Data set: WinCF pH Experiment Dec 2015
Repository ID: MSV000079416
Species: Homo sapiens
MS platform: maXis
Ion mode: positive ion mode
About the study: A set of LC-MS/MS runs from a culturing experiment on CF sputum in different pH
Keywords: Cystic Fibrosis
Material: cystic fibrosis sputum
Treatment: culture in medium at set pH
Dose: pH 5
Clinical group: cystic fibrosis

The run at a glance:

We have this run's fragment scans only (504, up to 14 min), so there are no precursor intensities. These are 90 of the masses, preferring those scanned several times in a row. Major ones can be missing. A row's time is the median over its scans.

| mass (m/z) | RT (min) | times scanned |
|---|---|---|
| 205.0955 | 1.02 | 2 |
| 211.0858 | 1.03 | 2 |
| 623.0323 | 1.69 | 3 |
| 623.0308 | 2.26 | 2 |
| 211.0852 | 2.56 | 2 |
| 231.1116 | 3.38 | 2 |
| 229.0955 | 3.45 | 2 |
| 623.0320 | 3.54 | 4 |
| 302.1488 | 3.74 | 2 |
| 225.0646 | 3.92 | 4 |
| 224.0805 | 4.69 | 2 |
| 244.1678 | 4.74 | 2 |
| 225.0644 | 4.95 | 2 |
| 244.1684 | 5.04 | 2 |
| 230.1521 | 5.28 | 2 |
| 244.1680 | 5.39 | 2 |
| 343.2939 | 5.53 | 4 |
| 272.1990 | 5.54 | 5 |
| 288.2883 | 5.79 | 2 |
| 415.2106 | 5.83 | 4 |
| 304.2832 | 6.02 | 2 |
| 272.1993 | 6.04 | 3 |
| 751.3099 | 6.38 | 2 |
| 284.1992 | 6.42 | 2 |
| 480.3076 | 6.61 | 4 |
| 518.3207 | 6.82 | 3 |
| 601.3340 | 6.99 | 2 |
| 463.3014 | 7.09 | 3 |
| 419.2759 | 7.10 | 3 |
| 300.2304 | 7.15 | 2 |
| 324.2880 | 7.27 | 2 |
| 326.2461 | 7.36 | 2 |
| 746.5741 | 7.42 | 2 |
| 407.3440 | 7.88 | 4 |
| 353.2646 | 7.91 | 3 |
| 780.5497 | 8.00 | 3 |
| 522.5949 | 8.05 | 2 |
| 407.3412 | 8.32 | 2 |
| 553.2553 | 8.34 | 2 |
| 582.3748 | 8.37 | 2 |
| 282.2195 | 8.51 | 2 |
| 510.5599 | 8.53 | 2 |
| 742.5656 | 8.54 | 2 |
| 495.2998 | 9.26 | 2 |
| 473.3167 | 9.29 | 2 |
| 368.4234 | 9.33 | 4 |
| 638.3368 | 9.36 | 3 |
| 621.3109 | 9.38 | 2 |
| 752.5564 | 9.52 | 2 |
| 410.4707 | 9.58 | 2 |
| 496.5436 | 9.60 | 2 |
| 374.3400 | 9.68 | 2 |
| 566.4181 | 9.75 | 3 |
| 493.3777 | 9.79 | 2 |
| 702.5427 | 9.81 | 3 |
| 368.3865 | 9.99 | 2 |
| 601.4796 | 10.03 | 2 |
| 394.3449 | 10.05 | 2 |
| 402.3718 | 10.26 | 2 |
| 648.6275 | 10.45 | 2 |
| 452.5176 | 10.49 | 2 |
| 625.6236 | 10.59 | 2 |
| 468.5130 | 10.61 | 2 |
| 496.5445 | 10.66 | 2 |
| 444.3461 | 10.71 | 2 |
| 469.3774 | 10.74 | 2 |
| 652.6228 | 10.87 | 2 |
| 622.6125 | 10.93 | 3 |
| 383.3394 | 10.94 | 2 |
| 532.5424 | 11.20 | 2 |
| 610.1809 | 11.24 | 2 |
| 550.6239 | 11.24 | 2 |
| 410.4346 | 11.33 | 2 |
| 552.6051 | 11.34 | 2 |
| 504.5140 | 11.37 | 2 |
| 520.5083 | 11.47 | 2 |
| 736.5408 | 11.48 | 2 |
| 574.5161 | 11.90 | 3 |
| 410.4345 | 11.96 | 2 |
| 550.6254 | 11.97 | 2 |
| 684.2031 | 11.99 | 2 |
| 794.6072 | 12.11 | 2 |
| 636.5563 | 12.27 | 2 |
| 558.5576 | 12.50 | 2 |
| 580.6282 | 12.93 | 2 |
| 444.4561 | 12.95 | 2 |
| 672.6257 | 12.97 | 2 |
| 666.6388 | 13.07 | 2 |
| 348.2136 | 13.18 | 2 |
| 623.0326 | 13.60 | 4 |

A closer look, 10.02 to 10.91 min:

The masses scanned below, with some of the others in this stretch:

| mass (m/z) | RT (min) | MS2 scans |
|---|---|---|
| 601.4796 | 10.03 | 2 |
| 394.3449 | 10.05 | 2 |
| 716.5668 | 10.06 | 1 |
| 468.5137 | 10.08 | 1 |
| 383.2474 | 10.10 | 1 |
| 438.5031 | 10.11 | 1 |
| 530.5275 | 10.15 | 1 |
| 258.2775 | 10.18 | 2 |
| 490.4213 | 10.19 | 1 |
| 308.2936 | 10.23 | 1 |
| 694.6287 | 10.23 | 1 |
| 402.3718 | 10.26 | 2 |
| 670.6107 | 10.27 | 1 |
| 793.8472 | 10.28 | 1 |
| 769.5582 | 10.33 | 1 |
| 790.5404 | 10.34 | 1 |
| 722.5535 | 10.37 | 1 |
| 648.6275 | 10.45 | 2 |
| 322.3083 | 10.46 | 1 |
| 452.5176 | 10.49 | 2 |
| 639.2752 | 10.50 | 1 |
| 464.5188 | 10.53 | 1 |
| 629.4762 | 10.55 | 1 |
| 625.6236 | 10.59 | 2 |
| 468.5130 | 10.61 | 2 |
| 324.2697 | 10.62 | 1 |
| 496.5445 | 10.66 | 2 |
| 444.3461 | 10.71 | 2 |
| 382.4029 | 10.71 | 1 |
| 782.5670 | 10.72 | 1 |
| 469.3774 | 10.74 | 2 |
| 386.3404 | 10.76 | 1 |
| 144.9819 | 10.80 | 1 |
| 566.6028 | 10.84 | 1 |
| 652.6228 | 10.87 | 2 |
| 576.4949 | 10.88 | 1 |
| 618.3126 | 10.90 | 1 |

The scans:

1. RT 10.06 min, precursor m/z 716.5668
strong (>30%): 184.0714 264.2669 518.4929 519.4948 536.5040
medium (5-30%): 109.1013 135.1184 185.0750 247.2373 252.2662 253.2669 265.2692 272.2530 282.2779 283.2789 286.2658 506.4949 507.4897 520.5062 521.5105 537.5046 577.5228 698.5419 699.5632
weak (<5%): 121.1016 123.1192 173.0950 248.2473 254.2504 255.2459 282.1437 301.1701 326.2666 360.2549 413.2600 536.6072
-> Precursor loses C6H12O6 to 536.5040. Fragments with one fitting formula: 109.1013 C8H13+. No confident formula. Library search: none.

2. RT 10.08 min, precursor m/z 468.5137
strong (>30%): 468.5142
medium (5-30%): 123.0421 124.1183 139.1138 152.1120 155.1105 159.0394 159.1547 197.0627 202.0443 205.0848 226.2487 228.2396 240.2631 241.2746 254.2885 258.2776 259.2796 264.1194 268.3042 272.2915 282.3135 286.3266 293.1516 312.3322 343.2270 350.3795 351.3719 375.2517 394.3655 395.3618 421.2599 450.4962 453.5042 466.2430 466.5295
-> Ion formula probably C31H66NO+. This scan alone may not settle the call.

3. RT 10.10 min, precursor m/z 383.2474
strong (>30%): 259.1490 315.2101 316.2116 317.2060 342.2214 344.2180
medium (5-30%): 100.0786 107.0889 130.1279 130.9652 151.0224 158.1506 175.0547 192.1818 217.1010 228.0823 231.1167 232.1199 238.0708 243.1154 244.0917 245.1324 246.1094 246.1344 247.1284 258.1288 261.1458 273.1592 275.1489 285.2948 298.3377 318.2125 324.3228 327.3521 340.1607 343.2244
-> Ion formula probably C27H31N2+. This scan alone may not settle the call.
Fragment ions:
  217.1010 = C17H13+
  231.1167 = C18H15+
  243.1154 = C19H15+
  245.1324 = C19H17+
  259.1490 = C20H19+
  315.2101 = C24H27+ loss of C3H4N2
  342.2214 = C25H28N+ loss of C2H3N

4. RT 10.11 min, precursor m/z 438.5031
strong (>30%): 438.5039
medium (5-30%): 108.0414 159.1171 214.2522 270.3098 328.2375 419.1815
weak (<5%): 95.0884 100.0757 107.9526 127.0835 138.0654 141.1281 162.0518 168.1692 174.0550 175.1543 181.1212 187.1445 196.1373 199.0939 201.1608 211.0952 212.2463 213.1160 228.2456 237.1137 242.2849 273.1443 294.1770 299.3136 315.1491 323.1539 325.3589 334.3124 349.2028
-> Ion formula probably C30H64N+. This scan alone may not settle the call.

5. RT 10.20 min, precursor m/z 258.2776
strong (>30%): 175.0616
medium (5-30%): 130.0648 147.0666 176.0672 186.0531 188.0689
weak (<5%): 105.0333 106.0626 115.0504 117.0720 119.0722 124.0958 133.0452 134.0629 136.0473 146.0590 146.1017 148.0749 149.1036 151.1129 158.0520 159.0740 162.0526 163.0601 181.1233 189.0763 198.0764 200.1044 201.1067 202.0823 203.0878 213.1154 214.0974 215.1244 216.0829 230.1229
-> Ion formula probably C16H36NO+. Much of the strong signal is not assigned to this ion.

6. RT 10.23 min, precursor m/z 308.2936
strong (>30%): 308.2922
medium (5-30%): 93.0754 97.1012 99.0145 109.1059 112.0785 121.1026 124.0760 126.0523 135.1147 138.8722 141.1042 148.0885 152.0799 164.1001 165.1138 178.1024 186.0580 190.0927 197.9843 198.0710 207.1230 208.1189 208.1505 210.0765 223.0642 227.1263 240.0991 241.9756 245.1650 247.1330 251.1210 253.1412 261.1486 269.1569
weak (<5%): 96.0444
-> Ion formula probably C20H38NO+. This scan alone may not settle the call.

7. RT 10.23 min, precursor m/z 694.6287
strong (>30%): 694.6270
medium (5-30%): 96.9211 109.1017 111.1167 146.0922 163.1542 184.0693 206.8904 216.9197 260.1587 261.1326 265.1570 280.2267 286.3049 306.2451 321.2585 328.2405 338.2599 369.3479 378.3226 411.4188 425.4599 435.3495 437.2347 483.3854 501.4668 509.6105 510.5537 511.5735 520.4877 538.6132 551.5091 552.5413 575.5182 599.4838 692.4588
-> Ion formula probably C43H84NO5+.

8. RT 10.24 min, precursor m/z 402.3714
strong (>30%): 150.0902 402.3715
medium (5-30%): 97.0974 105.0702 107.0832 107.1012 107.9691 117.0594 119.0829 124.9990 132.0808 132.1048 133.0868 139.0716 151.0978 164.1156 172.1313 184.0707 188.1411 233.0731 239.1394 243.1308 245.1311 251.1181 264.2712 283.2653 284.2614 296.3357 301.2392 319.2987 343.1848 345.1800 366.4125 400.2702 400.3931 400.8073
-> Ion formula probably C27H48NO+.
Fragment ions:
  105.0702 = C8H9+
  132.0808 = C9H10N+
  150.0902 = C9H12NO+
  151.0978 = C9H13NO+•
  319.2987 = C22H39O+ loss of C5H9N
  402.3715 = C27H48NO+ precursor

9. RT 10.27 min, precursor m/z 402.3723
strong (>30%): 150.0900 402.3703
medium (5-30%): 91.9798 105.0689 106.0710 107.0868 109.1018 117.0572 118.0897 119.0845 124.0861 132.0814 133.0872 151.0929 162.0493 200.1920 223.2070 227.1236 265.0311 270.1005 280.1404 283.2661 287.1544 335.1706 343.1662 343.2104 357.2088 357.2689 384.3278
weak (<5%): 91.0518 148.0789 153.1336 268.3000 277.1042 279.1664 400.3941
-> Ion formula probably C27H48NO+. This scan alone may not settle the call.
Fragment ions:
  105.0689 = C8H9+
  109.1018 = C8H13+
  119.0845 = C9H11+
  132.0814 = C9H10N+
  150.0900 = C9H12NO+
  268.3000 = C18H38N+
  402.3703 = C27H48NO+ precursor

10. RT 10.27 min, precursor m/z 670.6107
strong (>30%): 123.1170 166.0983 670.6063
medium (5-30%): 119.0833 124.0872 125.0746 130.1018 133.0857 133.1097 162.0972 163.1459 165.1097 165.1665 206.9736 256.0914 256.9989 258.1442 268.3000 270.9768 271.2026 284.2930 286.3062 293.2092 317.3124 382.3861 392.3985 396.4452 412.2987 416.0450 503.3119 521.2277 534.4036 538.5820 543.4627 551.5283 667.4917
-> Ion formula probably C42H81NNaO3+. This ion alone may not settle the call.

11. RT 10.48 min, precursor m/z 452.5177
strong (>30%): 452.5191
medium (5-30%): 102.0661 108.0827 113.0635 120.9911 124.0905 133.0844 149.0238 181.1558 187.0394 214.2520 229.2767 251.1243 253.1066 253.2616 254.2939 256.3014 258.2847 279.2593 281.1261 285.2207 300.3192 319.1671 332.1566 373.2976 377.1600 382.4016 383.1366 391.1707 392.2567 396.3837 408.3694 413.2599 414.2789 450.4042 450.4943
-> Ion formula probably C31H66N+. Much of the strong signal is not assigned to this ion.

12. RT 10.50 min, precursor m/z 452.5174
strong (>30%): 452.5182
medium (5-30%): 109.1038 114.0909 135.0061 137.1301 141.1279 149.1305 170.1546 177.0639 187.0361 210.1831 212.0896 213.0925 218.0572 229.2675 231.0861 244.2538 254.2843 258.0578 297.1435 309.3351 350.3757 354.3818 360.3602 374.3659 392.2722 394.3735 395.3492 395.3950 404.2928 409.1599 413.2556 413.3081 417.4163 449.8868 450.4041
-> Ion formula probably C31H66N+. This scan alone may not settle the call.

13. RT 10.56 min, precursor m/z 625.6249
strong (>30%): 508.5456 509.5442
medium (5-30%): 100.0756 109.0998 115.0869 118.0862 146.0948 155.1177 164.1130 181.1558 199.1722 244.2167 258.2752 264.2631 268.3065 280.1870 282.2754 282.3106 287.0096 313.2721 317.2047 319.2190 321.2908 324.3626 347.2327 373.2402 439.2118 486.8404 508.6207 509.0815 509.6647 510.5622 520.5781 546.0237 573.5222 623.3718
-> Fragments with one fitting formula: 155.1177 C8H15N2O+, 118.0862 C5H12NO2+, 115.0869 C5H11N2O+. No confident formula. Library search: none.

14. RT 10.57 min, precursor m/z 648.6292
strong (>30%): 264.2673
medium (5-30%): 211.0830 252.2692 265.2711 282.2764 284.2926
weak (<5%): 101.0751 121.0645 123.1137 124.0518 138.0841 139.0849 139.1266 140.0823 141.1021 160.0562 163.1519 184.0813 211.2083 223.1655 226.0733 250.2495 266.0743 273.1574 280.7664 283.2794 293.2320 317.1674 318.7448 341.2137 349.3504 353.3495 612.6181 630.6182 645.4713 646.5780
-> Ion formula probably C42H82NO3+.
Fragment ions:
  121.0645 = C8H9O+
  252.2692 = C17H34N+
  264.2673 = C18H34N+
  282.2764 = C18H36NO+
  284.2926 = C18H38NO+

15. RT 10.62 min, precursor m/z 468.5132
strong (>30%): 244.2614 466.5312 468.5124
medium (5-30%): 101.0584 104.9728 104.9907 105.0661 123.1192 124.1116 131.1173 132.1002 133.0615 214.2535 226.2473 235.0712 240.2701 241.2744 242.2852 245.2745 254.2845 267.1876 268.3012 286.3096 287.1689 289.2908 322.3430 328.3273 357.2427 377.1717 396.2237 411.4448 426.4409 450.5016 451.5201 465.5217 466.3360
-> Precursor loses H2O to 450.5016. Fragments with one fitting formula: 124.1116 C8H14N+. No confident formula. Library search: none.

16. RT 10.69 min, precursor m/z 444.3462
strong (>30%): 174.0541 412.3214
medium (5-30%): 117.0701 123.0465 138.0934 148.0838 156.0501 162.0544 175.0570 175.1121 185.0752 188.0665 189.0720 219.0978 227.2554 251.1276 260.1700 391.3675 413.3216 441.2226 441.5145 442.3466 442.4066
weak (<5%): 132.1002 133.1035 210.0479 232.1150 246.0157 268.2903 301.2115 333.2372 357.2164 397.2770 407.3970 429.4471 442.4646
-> Ion formula probably C28H46NO3+.
Fragment ions:
  117.0701 = C9H9+
  162.0544 = C9H8NO2+
  174.0541 = C10H8NO2+
  175.1121 = C12H15O+
  412.3214 = C27H42NO2+ loss of CH4O
Chance of each structure for C28H45NO3 [M+H]+:
  3-(3,4-dioctoxyphenyl)-2-(ethoxymethyl)prop-2-enenitrile, CCCCCCCCOc1ccc(C=C(C#N)COCC)cc1OCCCCCCCC: 14%
  other: 86%

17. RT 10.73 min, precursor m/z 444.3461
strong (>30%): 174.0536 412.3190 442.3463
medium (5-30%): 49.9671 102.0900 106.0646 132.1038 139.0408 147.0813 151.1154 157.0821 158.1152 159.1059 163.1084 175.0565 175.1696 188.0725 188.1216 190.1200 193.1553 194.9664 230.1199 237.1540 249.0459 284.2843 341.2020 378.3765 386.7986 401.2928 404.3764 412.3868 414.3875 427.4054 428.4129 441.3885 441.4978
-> Precursor loses CH4O to 412.3190. Fragments with one fitting formula: 106.0646 C7H8N+. No confident formula. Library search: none.

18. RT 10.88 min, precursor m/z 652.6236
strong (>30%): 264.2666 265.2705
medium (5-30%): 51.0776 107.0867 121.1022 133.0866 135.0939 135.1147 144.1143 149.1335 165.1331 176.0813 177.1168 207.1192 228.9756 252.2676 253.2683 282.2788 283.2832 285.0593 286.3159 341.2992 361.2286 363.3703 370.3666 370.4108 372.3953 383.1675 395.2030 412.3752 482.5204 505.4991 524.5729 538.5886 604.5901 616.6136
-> Probably Cer 41:1;O3, C41H81NO4, as [M+H]+. This scan alone may not settle the call.
Fragment ions:
  252.2676 = C17H34N+
  264.2666 = C18H34N+
  282.2788 = C18H36NO+
  370.3666 = C23H48NO2+
  412.3752 = C25H50NO3+
  505.4991 = C34H65O2+
  524.5729 = C35H74NO+
  538.5886 = C36H76NO+

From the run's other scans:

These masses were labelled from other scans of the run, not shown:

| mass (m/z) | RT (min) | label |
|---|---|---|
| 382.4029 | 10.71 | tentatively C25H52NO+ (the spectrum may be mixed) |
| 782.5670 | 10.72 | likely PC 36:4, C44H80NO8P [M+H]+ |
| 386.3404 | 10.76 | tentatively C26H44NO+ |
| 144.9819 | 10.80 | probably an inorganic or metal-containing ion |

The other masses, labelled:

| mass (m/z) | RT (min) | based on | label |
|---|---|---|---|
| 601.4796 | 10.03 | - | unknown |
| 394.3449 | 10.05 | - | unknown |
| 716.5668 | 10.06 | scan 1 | unknown |
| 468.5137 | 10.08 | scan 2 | tentatively C31H66NO+ |
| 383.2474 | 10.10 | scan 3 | tentatively C27H31N2+ |
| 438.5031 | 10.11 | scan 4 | tentatively C30H64N+ |
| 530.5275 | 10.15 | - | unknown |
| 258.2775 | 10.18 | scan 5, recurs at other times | tentatively C16H36NO+ (the spectrum may be mixed) (perhaps background, or a peak's tail) |
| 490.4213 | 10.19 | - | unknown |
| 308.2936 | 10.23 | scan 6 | tentatively C20H38NO+ |
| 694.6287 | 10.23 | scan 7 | tentatively C43H84NO5+ |
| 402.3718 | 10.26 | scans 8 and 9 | tentatively C27H48NO+ |
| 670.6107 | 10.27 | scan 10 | tentatively C42H81NNaO3+ |
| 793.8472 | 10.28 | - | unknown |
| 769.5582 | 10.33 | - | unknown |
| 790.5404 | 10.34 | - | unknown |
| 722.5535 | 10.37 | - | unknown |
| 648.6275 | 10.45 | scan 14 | tentatively C42H82NO3+ |
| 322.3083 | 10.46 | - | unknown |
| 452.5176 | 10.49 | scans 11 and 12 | tentatively C31H66N+ (the spectrum may be mixed) |
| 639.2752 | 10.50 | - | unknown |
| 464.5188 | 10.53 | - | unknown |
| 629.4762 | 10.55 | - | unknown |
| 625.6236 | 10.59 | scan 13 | unknown |
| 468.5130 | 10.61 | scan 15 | unknown |
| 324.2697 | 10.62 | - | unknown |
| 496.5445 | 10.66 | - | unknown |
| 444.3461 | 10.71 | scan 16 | tentatively C28H46NO3+ |
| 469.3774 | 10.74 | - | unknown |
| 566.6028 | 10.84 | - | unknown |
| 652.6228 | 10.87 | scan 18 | likely Cer 41:1;O3, C41H81NO4 [M+H]+ |
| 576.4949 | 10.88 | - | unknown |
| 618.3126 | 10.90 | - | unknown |